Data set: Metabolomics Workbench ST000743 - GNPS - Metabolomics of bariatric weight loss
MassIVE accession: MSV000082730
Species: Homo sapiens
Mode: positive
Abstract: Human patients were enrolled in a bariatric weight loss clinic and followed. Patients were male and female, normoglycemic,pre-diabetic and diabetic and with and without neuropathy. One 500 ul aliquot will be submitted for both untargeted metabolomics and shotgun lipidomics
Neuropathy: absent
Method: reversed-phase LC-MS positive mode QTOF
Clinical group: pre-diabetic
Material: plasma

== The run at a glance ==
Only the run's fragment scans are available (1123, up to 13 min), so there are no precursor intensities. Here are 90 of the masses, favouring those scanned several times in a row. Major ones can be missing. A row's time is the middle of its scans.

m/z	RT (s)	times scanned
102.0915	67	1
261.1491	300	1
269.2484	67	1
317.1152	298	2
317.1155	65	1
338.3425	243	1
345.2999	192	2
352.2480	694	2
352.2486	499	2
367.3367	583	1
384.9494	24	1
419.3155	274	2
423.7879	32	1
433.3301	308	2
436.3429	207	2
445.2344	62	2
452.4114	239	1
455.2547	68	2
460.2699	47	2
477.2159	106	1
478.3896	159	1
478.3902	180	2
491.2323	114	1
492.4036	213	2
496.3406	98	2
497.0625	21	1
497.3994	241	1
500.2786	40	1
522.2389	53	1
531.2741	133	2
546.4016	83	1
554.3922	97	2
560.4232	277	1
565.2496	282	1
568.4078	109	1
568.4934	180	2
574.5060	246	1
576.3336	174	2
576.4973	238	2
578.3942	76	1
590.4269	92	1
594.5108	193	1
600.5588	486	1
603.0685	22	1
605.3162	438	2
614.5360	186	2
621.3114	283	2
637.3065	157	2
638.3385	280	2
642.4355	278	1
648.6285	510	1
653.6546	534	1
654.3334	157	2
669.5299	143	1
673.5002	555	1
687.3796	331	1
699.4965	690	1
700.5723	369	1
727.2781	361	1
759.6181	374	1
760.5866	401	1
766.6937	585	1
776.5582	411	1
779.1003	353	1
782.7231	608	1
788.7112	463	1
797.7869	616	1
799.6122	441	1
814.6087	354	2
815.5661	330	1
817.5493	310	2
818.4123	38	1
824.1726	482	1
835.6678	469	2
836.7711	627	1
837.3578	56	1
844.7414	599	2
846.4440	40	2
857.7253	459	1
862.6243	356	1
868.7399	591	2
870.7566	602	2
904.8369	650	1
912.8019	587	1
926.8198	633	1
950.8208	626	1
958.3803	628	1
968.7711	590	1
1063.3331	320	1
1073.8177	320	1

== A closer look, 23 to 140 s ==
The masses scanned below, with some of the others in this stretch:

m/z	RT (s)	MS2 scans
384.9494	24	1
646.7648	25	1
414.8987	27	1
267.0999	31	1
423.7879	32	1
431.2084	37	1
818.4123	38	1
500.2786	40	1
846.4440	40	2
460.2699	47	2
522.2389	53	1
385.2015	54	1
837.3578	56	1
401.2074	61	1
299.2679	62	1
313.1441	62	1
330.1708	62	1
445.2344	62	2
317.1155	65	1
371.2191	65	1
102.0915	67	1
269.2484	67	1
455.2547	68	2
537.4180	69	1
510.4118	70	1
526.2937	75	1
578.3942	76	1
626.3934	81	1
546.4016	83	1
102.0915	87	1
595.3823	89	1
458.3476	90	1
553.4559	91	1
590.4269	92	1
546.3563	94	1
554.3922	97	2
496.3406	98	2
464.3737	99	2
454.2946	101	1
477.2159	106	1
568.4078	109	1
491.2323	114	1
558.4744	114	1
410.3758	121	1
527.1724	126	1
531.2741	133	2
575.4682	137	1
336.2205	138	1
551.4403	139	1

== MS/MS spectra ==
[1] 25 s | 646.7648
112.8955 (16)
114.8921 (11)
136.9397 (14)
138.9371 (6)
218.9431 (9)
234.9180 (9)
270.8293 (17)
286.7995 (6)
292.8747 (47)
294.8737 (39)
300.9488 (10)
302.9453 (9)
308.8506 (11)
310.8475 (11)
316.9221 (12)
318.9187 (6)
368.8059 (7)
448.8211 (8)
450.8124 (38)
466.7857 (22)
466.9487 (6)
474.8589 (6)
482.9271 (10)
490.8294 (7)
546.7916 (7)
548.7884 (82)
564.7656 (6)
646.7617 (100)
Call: Likely inorganic or metal-containing ion. Confidence 0.80.

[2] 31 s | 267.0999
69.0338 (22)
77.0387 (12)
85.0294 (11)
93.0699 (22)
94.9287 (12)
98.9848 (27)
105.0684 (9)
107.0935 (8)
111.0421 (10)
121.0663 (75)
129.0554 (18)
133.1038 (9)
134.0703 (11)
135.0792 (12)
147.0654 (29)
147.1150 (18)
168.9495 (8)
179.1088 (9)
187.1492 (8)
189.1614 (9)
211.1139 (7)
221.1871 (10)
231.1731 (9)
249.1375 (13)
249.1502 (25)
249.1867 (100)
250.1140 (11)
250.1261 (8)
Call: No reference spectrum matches. No confident formula. Fragments with one fitting formula: 129.0554 C6H9O3+, 93.0699 C7H9+, 85.0294 C4H5O2+, 77.0387 C6H5+, 69.0338 C4H5O+.

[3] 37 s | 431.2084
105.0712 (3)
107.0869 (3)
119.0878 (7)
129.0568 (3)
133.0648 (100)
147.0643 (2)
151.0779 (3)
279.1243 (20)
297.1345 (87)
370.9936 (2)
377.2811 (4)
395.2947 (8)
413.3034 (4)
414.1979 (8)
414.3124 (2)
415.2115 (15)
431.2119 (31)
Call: C24H31O7+; most likely C24H30O7 as [M+H]+. No structure assigned. Confidence 0.97.
Peak formulas, by exact mass: 133.0648 = C9H9O+; 279.1243 = C15H19O5+; 297.1345 = C15H21O6+; 431.2119 = C24H31O7+ precursor

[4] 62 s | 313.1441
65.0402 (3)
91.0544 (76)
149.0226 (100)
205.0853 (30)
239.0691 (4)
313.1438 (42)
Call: Composition C19H21O4+; not identified further. Confidence 1.00. Class: Benzene and substituted derivatives.
Peak formulas, by exact mass: 91.0544 = C7H7+; 149.0226 = C8H5O3+; 205.0853 = C12H13O3+; 239.0691 = C15H11O3+; 313.1438 = C19H21O4+ precursor

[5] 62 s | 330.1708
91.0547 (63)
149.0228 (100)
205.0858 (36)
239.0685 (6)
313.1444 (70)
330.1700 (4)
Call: Composition C19H24NO4+; not identified further. Confidence 1.00. Class: Benzene and substituted derivatives.
Peak formulas, by exact mass: 91.0547 = C7H7+; 149.0228 = C8H5O3+; 205.0858 = C12H13O3+; 313.1444 = C19H21O4+; 330.1700 = C19H24NO4+ precursor

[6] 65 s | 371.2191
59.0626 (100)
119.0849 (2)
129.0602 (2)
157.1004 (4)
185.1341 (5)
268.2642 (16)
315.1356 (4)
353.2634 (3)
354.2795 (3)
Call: Tentative composition C21H32NaO4+. This ion alone may not settle the call.

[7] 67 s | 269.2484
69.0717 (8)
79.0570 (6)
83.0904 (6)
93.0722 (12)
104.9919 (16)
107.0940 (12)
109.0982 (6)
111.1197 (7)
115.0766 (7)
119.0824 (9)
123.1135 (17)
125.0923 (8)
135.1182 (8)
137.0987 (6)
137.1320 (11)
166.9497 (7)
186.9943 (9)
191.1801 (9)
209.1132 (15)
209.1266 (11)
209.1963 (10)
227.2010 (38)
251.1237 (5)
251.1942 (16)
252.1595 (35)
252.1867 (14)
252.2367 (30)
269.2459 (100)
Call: Tentative composition C17H33O2+.

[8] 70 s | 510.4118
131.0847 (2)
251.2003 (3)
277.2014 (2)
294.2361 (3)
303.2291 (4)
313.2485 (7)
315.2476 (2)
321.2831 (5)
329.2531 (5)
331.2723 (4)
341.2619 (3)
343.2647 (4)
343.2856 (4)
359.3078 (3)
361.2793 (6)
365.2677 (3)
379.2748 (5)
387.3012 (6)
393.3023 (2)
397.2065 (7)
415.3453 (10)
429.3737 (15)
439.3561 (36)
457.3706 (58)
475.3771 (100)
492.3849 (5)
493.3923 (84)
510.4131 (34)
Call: C30H56NO5+; most likely C30H52O5 as [M+NH4]+. No structure assigned. Confidence 0.91.
Peak formulas, by exact mass: 429.3737 = C29H49O2+; 439.3561 = C30H47O2+; 457.3706 = C30H49O3+; 475.3771 = C30H51O4+; 493.3923 = C30H53O5+; 510.4131 = C30H56NO5+ precursor

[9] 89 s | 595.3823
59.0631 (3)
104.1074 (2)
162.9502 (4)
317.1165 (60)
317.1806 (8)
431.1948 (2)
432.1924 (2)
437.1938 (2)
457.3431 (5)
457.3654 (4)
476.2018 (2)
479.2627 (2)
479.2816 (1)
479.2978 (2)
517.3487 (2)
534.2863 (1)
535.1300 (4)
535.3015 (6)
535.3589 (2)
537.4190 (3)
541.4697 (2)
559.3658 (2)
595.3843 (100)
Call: Composition C31H56NaO9+; not identified further. This ion alone may not settle the call.

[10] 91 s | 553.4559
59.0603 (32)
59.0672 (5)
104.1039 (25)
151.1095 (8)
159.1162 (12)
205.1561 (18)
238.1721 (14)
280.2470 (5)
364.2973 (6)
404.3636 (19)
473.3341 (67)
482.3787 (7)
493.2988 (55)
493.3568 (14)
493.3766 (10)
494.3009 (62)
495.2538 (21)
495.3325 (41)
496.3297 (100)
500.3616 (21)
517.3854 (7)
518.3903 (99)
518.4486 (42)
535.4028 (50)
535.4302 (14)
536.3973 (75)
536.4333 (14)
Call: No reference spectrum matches. No confident formula. Fragments with one fitting formula: 159.1162 C12H15+, 59.0603 C2H7N2+.

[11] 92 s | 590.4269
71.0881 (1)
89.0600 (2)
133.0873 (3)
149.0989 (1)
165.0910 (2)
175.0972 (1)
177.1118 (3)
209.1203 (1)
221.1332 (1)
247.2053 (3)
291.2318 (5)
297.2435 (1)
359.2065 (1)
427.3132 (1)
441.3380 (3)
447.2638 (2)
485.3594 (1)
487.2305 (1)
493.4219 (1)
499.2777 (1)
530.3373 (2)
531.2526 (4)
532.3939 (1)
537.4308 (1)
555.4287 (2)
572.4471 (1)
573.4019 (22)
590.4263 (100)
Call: [M+NH4]+ of C31H56O9; a weak lead is CCCCCCCCCc1ccc(OCCOCCOCCOCCOCCOCCOCCOCCO)cc1 or something close to it. Confidence 0.52.
Structure candidates for C31H56O9 [M+NH4]+, most likely first: CCCCCCCCCc1ccc(OCCOCCOCCOCCOCCOCCOCCOCCO)cc1 (0.43); CCCCCCC(C)(C)c1ccc(OCCOCCOCCOCCOCCOCCOCCOCCO)cc1 (0.11); CCCCC(CCCC)c1ccc(OCCOCCOCCOCCOCCOCCOCCOCCO)cc1 (0.04); CCC(C)CCC(CC)c1ccc(OCCOCCOCCOCCOCCOCCOCCOCCO)cc1 (0.04); something else (0.38)
Peak formulas, by exact mass: 165.0910 = C10H13O2+; 175.0972 = C8H15O4+; 247.2053 = C17H27O+; 291.2318 = C19H31O2+; 359.2065 = C18H31O7+; 441.3380 = C29H45O3+; 573.4019 = C31H57O9+; 590.4263 = C31H60NO9+ precursor

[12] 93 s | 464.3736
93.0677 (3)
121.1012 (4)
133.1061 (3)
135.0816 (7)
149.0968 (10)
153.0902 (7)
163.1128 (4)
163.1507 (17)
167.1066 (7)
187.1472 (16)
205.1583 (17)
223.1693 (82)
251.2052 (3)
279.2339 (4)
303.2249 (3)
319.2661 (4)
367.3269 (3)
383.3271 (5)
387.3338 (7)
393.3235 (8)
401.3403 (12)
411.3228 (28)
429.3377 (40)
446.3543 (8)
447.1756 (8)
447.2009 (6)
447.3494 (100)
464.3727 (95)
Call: Tentative composition C28H50NO4+. Confidence 0.81.
Peak formulas, by exact mass: 135.0816 = C9H11O+; 149.0968 = C10H13O+; 153.0902 = C9H13O2+; 163.1128 = C11H15O+; 167.1066 = C10H15O2+; 187.1472 = C14H19+; 205.1583 = C14H21O+; 223.1693 = C14H23O2+; 401.3403 = C27H45O2+; 429.3377 = C28H45O3+; 447.3494 = C28H47O4+; 464.3727 = C28H50NO4+ precursor

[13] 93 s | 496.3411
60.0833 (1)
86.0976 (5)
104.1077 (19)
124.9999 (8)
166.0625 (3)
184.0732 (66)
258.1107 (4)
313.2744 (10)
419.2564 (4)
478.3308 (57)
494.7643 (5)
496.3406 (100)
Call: [M+H]+ of LPC 16:0, C24H50NO7P (rule-based lipid annotation). Branching and the place of the chain on the backbone are not determined.
Peak formulas, by exact mass: 104.1077 = C5H14NO+; 124.9999 = C2H6O4P+; 166.0625 = C5H13NO3P+; 184.0732 = C5H15NO4P+; 258.1107 = C8H21NO6P+; 313.2744 = C19H37O3+; 419.2564 = C21H40O6P+; 478.3308 = C24H49NO6P+; 496.3406 = C24H51NO7P+ precursor

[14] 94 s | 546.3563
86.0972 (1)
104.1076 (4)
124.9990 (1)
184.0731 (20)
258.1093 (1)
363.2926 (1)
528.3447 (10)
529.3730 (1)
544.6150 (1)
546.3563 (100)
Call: lysophosphatidylcholine; LPC 20:3; C28H52NO7P; [M+H]+.
Peak formulas, by exact mass: 104.1076 = C5H14NO+; 124.9990 = C2H6O4P+; 184.0731 = C5H15NO4P+; 528.3447 = C28H51NO6P+; 546.3563 = C28H53NO7P+ precursor

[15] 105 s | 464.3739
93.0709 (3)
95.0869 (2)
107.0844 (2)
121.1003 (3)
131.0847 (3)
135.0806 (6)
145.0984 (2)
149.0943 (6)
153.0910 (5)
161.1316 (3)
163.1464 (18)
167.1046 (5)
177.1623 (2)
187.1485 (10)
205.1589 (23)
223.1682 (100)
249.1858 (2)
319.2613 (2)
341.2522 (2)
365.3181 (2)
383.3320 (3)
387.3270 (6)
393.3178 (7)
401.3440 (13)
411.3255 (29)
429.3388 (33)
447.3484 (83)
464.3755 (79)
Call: Tentative composition C28H50NO4+. Confidence 0.81.
Peak formulas, by exact mass: 135.0806 = C9H11O+; 153.0910 = C9H13O2+; 187.1485 = C14H19+; 205.1589 = C14H21O+; 223.1682 = C14H23O2+; 387.3270 = C26H43O2+; 393.3178 = C28H41O+; 401.3440 = C27H45O2+; 411.3255 = C28H43O2+; 429.3388 = C28H45O3+; 447.3484 = C28H47O4+; 464.3755 = C28H50NO4+ precursor

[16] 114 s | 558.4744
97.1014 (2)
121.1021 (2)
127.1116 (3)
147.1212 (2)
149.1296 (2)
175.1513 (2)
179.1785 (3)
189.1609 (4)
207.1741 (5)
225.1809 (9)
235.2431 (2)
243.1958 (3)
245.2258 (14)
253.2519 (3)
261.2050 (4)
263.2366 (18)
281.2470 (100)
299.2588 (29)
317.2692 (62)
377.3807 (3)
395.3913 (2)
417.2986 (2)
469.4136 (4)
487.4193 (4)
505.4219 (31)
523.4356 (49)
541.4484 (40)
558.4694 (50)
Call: Tentative composition C32H64NO6+. Confidence 0.89.
Peak formulas, by exact mass: 207.1741 = C14H23O+; 245.2258 = C18H29+; 261.2050 = C14H29O4+; 263.2366 = C18H31O+; 281.2470 = C18H33O2+; 299.2588 = C18H35O3+; 317.2692 = C18H37O4+; 523.4356 = C32H59O5+; 541.4484 = C32H61O6+; 558.4694 = C32H64NO6+ precursor

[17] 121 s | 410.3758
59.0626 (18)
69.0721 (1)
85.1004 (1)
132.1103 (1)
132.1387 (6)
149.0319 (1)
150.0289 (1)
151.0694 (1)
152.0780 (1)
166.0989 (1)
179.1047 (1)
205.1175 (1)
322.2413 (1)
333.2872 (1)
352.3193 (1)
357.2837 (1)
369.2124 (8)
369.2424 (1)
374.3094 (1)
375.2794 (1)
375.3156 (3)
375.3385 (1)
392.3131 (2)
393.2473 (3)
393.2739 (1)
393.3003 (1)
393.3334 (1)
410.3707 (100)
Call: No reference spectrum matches. No confident formula. Fragments with one fitting formula: 132.1387 C7H18NO+, 85.1004 C6H13+.

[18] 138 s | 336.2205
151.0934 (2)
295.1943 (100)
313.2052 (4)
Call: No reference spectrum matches. Tentative formulas, best first: C19H31ClN3+, score 0.35; C16H34NO4S+, score 0.20.

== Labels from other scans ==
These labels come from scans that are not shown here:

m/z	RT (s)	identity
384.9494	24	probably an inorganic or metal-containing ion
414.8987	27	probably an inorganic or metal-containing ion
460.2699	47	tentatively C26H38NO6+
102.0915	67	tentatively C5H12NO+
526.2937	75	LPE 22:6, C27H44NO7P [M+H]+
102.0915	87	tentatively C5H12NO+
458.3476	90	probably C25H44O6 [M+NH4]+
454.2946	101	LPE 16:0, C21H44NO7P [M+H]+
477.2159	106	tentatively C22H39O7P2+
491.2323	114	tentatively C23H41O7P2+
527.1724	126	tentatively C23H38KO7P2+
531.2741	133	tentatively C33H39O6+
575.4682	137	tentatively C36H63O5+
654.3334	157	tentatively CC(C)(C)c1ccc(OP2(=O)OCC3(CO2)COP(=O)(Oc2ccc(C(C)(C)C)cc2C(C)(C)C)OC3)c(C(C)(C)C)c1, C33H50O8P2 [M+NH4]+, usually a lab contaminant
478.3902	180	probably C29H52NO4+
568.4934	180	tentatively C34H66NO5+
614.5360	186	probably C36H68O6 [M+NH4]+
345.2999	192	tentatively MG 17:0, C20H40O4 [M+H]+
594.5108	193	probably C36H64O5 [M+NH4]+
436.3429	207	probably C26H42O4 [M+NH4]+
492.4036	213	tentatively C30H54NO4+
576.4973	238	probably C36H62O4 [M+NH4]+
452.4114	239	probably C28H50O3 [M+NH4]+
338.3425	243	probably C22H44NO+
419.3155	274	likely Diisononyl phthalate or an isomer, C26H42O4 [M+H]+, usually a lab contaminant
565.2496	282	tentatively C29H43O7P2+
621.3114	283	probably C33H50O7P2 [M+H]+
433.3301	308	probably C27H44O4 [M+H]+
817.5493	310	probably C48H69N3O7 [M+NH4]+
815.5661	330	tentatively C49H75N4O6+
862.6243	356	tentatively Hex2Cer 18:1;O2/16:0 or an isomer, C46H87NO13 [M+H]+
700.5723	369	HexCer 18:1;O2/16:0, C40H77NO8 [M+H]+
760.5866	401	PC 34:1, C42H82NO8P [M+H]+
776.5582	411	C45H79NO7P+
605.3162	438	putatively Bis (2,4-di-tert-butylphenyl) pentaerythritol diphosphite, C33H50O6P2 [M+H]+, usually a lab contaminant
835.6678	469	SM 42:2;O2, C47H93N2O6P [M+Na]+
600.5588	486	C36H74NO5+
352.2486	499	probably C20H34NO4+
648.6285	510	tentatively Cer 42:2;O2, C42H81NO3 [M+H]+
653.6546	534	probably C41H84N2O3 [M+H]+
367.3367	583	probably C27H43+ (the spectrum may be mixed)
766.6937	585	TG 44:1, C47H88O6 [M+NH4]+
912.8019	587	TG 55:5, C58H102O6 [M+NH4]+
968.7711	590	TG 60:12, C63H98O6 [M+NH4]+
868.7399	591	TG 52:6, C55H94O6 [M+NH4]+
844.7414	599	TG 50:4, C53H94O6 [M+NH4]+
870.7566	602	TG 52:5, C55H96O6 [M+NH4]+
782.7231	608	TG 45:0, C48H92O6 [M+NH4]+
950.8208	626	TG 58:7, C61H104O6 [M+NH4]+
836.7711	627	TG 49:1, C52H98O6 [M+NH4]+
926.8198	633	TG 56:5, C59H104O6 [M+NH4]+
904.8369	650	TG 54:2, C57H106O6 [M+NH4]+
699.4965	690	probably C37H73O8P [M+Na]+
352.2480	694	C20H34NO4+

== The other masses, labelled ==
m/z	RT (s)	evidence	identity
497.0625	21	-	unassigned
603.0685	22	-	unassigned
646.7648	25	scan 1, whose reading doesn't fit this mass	unassigned
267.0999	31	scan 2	unassigned
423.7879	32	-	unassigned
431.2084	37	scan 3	probably C24H30O7 [M+H]+
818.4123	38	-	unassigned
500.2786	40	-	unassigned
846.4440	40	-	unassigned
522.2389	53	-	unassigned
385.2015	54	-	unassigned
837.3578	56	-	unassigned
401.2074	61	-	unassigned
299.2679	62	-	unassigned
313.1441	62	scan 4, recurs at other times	C19H21O4+ (perhaps background, or a peak's tail)
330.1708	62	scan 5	C19H24NO4+
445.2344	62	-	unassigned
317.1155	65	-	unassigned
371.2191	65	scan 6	tentatively C21H32NaO4+
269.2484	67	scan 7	tentatively C17H33O2+
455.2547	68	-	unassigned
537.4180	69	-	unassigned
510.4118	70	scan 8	probably C30H52O5 [M+NH4]+
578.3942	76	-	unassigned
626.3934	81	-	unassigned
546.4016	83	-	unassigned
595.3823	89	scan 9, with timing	probably [M+Na]+ of the molecule that gives 590.4269 (tentatively CCCCCCCCCc1ccc(OCCOCCOCCOCCOCCOCCOCCOCCO)cc1 or an isomer), usually a lab contaminant
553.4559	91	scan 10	unassigned
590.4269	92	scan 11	tentatively CCCCCCCCCc1ccc(OCCOCCOCCOCCOCCOCCOCCOCCO)cc1 or an isomer, C31H56O9 [M+NH4]+, usually a lab contaminant
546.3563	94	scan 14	LPC 20:3, C28H52NO7P [M+H]+
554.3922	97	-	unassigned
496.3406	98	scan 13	LPC 16:0, C24H50NO7P [M+H]+
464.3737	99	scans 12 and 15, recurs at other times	tentatively C28H50NO4+ (perhaps background, or a peak's tail)
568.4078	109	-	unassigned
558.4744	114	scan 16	tentatively C32H64NO6+
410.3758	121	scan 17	unassigned
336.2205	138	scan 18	unassigned
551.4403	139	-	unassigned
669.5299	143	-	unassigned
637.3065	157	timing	probably [M+H]+ of the molecule that gives 654.3334 (C33H50O8P2), usually a lab contaminant
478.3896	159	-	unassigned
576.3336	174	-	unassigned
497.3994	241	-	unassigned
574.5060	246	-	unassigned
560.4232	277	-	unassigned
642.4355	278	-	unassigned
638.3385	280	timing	probably [M+NH4]+ of the molecule that gives 621.3114 (C33H50O7P2)
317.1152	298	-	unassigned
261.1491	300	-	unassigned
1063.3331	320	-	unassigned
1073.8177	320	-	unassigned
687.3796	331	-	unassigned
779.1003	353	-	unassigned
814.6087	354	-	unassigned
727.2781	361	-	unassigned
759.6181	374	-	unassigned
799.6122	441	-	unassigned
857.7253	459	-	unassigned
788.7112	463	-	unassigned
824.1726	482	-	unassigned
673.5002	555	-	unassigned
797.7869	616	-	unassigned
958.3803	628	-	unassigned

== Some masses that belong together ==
- At 92 s, 2 masses probably come from one molecule, tentatively CCCCCCCCCc1ccc(OCCOCCOCCOCCOCCOCCOCCOCCO)cc1 or an isomer (C31H56O9), usually a lab contaminant: 590.4269 [M+NH4]+ and 595.3823 [M+Na]+.
- At 157 s, 2 masses probably come from one molecule, tentatively CC(C)(C)c1ccc(OP2(=O)OCC3(CO2)COP(=O)(Oc2ccc(C(C)(C)C)cc2C(C)(C)C)OC3)c(C(C)(C)C)c1 (C33H50O8P2), usually a lab contaminant: 654.3334 [M+NH4]+ and 637.3065 [M+H]+.
- At 283 s, 2 masses probably come from one molecule, C33H50O7P2: 621.3114 [M+H]+ and 638.3385 [M+NH4]+.